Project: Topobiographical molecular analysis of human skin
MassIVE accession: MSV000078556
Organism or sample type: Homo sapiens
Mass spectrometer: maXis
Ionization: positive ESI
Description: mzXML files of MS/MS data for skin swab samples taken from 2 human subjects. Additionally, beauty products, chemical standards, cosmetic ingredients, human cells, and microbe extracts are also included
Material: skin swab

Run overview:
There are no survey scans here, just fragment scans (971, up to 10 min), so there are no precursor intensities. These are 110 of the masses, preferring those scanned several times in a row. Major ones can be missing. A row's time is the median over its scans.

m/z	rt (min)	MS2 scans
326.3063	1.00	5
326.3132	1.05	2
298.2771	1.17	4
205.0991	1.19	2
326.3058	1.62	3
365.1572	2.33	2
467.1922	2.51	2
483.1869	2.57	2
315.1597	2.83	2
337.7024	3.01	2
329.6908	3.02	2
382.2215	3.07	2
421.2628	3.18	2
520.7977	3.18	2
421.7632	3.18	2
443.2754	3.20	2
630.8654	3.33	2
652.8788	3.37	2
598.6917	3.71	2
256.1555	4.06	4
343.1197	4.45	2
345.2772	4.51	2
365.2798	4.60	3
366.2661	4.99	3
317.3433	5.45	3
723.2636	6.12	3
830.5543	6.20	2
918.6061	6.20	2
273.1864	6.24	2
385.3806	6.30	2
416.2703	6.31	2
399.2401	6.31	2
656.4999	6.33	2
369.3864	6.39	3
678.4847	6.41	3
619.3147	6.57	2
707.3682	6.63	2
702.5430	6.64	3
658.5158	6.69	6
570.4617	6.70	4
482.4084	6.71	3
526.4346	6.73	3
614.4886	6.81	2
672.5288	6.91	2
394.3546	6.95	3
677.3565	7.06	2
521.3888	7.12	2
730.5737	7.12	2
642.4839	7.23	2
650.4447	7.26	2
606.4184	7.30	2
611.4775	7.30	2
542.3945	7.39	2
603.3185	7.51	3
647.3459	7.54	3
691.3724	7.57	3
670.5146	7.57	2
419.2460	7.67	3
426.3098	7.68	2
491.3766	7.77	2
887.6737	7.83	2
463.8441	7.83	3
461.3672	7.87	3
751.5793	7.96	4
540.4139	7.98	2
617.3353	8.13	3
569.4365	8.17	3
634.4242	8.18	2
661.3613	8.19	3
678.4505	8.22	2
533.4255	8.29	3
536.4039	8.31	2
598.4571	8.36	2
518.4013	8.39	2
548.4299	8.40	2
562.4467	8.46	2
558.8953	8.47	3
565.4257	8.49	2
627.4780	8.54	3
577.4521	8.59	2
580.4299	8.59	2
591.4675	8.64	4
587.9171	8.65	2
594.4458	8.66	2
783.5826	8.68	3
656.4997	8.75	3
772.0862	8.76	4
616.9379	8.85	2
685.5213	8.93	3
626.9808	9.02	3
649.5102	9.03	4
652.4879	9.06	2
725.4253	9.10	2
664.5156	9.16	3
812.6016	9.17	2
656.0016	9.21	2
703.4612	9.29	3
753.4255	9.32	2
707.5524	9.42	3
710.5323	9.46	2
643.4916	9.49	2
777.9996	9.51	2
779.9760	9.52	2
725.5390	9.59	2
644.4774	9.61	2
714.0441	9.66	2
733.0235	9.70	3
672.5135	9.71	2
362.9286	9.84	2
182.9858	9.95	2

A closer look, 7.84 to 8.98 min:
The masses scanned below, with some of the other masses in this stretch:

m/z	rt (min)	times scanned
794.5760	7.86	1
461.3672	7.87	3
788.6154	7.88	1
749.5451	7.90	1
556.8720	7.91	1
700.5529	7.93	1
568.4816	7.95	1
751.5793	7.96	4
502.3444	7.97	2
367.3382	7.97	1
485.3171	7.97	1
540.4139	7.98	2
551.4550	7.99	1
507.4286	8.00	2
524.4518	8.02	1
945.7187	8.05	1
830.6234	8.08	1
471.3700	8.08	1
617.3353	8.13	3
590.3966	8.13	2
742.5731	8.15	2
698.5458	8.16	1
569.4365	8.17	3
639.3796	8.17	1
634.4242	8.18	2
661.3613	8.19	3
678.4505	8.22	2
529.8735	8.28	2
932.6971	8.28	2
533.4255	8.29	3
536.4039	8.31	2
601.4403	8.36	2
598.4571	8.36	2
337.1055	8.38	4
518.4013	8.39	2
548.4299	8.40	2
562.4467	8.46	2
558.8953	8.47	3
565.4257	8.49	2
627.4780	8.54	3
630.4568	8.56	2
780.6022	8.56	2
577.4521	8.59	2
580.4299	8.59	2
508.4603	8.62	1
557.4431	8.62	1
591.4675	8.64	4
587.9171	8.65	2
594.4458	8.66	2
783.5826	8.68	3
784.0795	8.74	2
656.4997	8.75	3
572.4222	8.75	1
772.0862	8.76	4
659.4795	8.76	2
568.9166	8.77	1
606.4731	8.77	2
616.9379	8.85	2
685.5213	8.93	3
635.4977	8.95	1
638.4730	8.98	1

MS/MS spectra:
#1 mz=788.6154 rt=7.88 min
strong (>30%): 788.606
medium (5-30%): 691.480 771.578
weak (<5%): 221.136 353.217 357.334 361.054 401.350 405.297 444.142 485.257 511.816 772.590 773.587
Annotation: Tentative composition C40H86NO13+. A better scan would help confirm this.

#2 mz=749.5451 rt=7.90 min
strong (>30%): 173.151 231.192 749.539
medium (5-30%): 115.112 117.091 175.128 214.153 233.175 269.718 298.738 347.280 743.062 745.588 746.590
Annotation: C38H78NaO12+; most likely C38H78O12 as [M+Na]+. No structure assigned. Another ion of the same compound would help confirm this. (p = 0.71).
Fragment ions: 749.539: C38H78NaO12+ (precursor); 347.280: C19H39O5+; 233.175: C12H25O4+; 231.192: C13H27O3+; 173.151: C10H21O2+; 117.091: C6H13O2+; 115.112: C7H15O+

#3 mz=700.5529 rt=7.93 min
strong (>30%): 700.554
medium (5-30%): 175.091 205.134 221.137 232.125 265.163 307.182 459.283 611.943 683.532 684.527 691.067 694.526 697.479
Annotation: Tentative composition C36H78NO11+. A better scan would help confirm this.

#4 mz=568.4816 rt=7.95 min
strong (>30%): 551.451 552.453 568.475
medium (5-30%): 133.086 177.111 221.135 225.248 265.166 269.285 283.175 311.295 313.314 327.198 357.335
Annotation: Tentative composition C30H66NO8+. A better scan would help confirm this. (p = 0.52).
Fragment ions: 568.475: C30H66NO8+ (precursor); 551.451: C30H63O8+ loss of NH3; 327.198: C14H31O8+; 311.295: C20H39O2+; 283.175: C12H27O7+; 269.285: C18H37O+; 221.135: C10H21O5+
Possible structures for C30H62O8 [M+NH4]+ (probability): CCCCCCCCCCCCCCCCOCCOCCOCCOCCOCCOCCOCCO: 0.29; not listed: 0.71

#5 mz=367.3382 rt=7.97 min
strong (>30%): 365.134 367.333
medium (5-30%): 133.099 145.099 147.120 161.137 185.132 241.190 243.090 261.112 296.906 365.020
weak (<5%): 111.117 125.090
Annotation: Tentative composition C27H43+. A better scan would help confirm this.

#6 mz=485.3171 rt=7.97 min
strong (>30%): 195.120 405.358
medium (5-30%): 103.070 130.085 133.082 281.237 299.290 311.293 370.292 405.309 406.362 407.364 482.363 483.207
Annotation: Tentative composition C23H49O8S+. Another ion of the same compound would help confirm this. (p = 0.60).
Fragment ions: 405.358: C23H49O5+ loss of SO3; 311.293: C20H39O2+; 299.290: C19H39O2+

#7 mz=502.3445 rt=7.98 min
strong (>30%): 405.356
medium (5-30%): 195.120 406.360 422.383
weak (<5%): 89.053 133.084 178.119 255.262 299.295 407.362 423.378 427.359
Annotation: Tentatively CCCCCCCCCCCCCCCOCCOCCOCCOCCOS(=O)(=O)O or a related isomer (C23H48O8S, [M+NH4]+). (p = 0.52).
Fragment ions: 405.356: C23H49O5+ loss of H3NO3S

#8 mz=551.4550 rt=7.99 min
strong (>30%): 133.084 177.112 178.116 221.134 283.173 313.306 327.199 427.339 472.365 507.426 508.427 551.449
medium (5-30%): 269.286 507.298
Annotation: Ion formula C30H63O8+; adduct and structure open. A better scan would help confirm this.

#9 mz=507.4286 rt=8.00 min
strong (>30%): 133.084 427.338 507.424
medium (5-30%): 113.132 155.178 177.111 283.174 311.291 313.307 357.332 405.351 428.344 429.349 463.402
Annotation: Tentative composition C28H59O7+. (p = 0.56).
Fragment ions: 507.424: C28H59O7+ (precursor); 463.402: C26H55O6+ loss of C2H4O; 427.338: C25H47O5+; 405.351: C23H49O5+; 357.332: C22H45O3+; 313.307: C20H41O2+; 283.174: C12H27O7+; 155.178: C11H23+; 113.132: C8H17+
Possible structures for C28H58O7 [M+H]+ (probability): CCCCCCCCCCCCCCCCOCCOCCOCCOCCOCCOCCO: 0.37; not listed: 0.63

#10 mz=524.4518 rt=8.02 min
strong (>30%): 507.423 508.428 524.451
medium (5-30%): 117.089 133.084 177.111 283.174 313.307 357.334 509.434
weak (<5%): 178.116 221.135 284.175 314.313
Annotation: Tentatively CCCCCCCCCCCCCCCCOCCOCCOCCOCCOCCOCCO or a related isomer (C28H58O7, [M+NH4]+). (p = 0.51). Class: Organooxygen compounds.
Fragment ions: 524.451: C28H62NO7+ (precursor); 507.423: C28H59O7+ loss of NH3; 283.174: C12H27O7+; 117.089: C6H13O2+

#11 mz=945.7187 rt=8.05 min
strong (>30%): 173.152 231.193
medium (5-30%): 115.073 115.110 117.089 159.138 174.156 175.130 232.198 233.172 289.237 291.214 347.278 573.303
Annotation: Tentative composition C49H101O16+. (p = 0.53). Class: Organooxygen compounds.
Fragment ions: 347.278: C19H39O5+; 291.214: C15H31O5+; 289.237: C16H33O4+; 233.172: C12H25O4+; 231.193: C13H27O3+; 175.130: C9H19O3+; 173.152: C10H21O2+; 159.138: C9H19O2+; 117.089: C6H13O2+; 115.110: C7H15O+
Possible structures for C49H100O16 [M+H]+ (probability): CCCCOC(C)COC(C)COC(C)COC(C)COC(C)COC(C)COC(C)COC(C)COC(C)COC(C)COC(C)COC(C)COC(C)COC(C)COC(C)CO: 0.11; CCCCOCC(C)OCC(C)OCC(C)OCC(C)OCC(C)OCC(C)OCC(C)OCC(C)OCC(C)OCC(C)OCC(C)OCC(C)OCC(C)OCC(C)OCC(C)O (in silico): 0.07; CC(C)COC(C)COC(C)COC(C)COC(C)COC(C)COC(C)COC(C)COC(C)COC(C)COC(C)COC(C)COC(C)COC(C)COC(C)COC(C)CO: 0.06; not listed: 0.76

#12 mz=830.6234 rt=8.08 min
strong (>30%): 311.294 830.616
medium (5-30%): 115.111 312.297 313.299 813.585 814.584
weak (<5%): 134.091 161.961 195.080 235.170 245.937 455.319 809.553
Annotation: Tentatively CCCCCCCCCCCCCCCCCC(=O)OCCOCCOCCOCCOCCOCCOCCOCCOCCOCCOCCOCCO or a related isomer (C42H84O14, [M+NH4]+). (p = 0.64). Class: Fatty Acyls. A better scan would help confirm this.
Fragment ions: 830.616: C42H88NO14+ (precursor); 814.584: C41H84NO14+ loss of CH4; 813.585: C42H85O14+ loss of NH3; 455.319: C22H47O9+; 311.294: C20H39O2+; 235.170: C15H23O2+; 195.080: C14H11O+; 115.111: C7H15O+

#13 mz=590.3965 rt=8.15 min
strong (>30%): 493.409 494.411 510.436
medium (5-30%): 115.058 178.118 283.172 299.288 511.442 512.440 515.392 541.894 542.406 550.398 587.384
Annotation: Tentative composition C27H60NO10S+. A better scan would help confirm this.

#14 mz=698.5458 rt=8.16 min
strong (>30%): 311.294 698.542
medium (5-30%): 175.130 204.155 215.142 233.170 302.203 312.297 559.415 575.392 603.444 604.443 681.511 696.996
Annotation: Tentatively CCCCCCCCCCCCCCCCCC(=O)OCCOCCOCCOCCOCCOCCOCCOCCOCCO or a related isomer (C36H72O11, [M+NH4]+). A better scan would help confirm this. (p = 0.62).
Fragment ions: 698.542: C36H76NO11+ (precursor); 681.511: C36H73O11+ loss of NH3; 603.444: C33H63O9+; 311.294: C20H39O2+; 215.142: C15H19O+; 175.130: C9H19O3+

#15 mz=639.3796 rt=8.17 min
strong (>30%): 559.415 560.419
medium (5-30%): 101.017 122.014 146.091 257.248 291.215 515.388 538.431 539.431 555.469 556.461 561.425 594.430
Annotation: C29H60NaO11S+; most likely C29H60O11S as [M+Na]+. No structure assigned. A better scan would help confirm this. (p = 0.73).
Fragment ions: 559.415: C29H60NaO8+ loss of SO3; 515.388: C27H56NaO7+; 257.248: C16H33O2+
Possible structures for C29H60O11S [M+Na]+ (probability): CCCCCCCCCCCCCCCOCCOCCOCCOCCOCCOCCOCCOS(=O)(=O)O (in silico): 0.14; not listed: 0.86

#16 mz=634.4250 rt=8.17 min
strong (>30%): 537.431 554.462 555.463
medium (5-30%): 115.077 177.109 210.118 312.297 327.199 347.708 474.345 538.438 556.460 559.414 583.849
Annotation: Elutes with scan 15, and the two masses fit one molecule, C29H60O11S, as [M+Na]+ there and [M+NH4]+ here. The ion is then C29H64NO11S+.

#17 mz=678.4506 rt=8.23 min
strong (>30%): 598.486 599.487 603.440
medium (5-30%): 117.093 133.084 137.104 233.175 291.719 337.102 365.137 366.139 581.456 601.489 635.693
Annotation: Tentative composition C31H68NO12S+. Another ion of the same compound would help confirm this.

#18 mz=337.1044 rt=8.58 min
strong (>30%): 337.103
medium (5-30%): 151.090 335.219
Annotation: Tentative composition C20H17O5+. Possibly formed in the source.

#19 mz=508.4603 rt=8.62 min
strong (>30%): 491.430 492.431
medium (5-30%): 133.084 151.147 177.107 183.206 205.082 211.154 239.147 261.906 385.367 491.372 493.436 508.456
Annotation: C28H62NO6+; most likely C28H58O6 as [M+NH4]+. No structure assigned. A better scan would help confirm this. (p = 0.87).
Fragment ions: 508.456: C28H62NO6+ (precursor); 491.430: C28H59O6+ loss of NH3; 239.147: C10H23O6+; 151.147: C11H19+
Possible structures for C28H58O6 [M+NH4]+ (probability): 2-[2-[2-[2-(2-octadecoxyethoxy)ethoxy]ethoxy]ethoxy]ethanol, CCCCCCCCCCCCCCCCCCOCCOCCOCCOCCOCCO: 0.36; not listed: 0.64

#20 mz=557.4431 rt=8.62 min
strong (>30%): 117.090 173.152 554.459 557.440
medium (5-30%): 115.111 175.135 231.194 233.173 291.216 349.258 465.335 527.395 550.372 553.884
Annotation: Tentative composition C30H62NaO7+. Another ion of the same compound would help confirm this.

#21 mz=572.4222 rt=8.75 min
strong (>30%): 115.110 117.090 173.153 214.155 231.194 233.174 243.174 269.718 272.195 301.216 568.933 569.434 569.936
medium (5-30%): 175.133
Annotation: Tentative composition C32H59O8+. What was isolated is the M+1 isotope of that ion. (p = 0.56)

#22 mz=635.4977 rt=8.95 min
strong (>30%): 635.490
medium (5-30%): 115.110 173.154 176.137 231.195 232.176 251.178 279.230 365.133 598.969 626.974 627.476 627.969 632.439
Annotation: Tentative composition C37H67N2O6+. Another ion of the same compound would help confirm this.

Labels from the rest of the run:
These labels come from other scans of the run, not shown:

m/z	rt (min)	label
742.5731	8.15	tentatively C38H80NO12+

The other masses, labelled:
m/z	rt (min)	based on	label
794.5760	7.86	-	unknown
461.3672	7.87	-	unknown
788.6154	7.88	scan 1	tentatively C40H86NO13+
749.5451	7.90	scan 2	probably C38H78O12 [M+Na]+
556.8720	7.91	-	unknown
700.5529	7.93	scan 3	tentatively C36H78NO11+
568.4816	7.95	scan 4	tentatively C30H66NO8+
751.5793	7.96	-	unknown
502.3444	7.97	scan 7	tentatively CCCCCCCCCCCCCCCOCCOCCOCCOCCOS(=O)(=O)O or an isomer, C23H48O8S [M+NH4]+, usually a lab contaminant
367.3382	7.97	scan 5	tentatively C27H43+
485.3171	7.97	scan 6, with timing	probably [M+H]+ of the molecule that gives 502.3444 (tentatively CCCCCCCCCCCCCCCOCCOCCOCCOCCOS(=O)(=O)O or an isomer), usually a lab contaminant
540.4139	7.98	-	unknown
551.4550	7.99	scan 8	probably C30H63O8+
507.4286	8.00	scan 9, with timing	probably [M+H]+ of the molecule that gives 524.4518 (tentatively CCCCCCCCCCCCCCCCOCCOCCOCCOCCOCCOCCO or an isomer), usually a lab contaminant
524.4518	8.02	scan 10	tentatively CCCCCCCCCCCCCCCCOCCOCCOCCOCCOCCOCCO or an isomer, C28H58O7 [M+NH4]+, usually a lab contaminant
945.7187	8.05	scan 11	tentatively C49H101O16+
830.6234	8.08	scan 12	tentatively CCCCCCCCCCCCCCCCCC(=O)OCCOCCOCCOCCOCCOCCOCCOCCOCCOCCOCCOCCO or an isomer, C42H84O14 [M+NH4]+, usually a lab contaminant
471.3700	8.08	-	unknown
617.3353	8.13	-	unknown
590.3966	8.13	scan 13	tentatively C27H60NO10S+
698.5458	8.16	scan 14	tentatively CCCCCCCCCCCCCCCCCC(=O)OCCOCCOCCOCCOCCOCCOCCOCCOCCO or an isomer, C36H72O11 [M+NH4]+, usually a lab contaminant
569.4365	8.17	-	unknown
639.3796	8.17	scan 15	probably C29H60O11S [M+Na]+
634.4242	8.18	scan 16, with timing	probably [M+NH4]+ of the molecule that gives 639.3796 (C29H60O11S)
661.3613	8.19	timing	probably [M+2Na-H]+ of the molecule that gives 639.3796 (C29H60O11S)
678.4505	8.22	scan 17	tentatively C31H68NO12S+
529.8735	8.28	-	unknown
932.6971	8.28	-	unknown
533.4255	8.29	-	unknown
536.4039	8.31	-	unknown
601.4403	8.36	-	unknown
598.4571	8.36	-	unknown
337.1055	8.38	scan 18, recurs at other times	tentatively C20H17O5+ (perhaps background, or a peak's tail)
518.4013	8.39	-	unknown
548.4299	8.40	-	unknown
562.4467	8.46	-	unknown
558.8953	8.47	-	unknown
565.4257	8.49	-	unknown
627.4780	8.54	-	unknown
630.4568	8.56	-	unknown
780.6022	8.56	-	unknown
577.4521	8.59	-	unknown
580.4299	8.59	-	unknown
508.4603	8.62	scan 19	probably C28H58O6 [M+NH4]+
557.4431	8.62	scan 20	tentatively C30H62NaO7+
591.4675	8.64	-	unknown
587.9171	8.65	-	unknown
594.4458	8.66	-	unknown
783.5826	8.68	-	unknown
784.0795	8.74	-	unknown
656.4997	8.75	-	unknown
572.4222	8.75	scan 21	perhaps an isotope peak of C32H59O8+
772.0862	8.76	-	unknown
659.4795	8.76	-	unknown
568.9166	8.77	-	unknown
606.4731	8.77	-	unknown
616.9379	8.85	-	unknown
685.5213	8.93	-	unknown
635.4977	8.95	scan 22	tentatively C37H67N2O6+
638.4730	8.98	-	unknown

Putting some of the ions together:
- At 7.97 min, 2 masses probably come from one molecule, tentatively CCCCCCCCCCCCCCCOCCOCCOCCOCCOS(=O)(=O)O or an isomer (C23H48O8S), usually a lab contaminant: 502.3444 [M+NH4]+ and 485.3171 [M+H]+.
- At 8.02 min, 2 masses probably come from one molecule, tentatively CCCCCCCCCCCCCCCCOCCOCCOCCOCCOCCOCCO or an isomer (C28H58O7), usually a lab contaminant: 524.4518 [M+NH4]+ and 507.4286 [M+H]+.
- At 8.17 min, 3 masses probably come from one molecule, C29H60O11S: 639.3796 [M+Na]+, 634.4242 [M+NH4]+ and 661.3613 [M+2Na-H]+.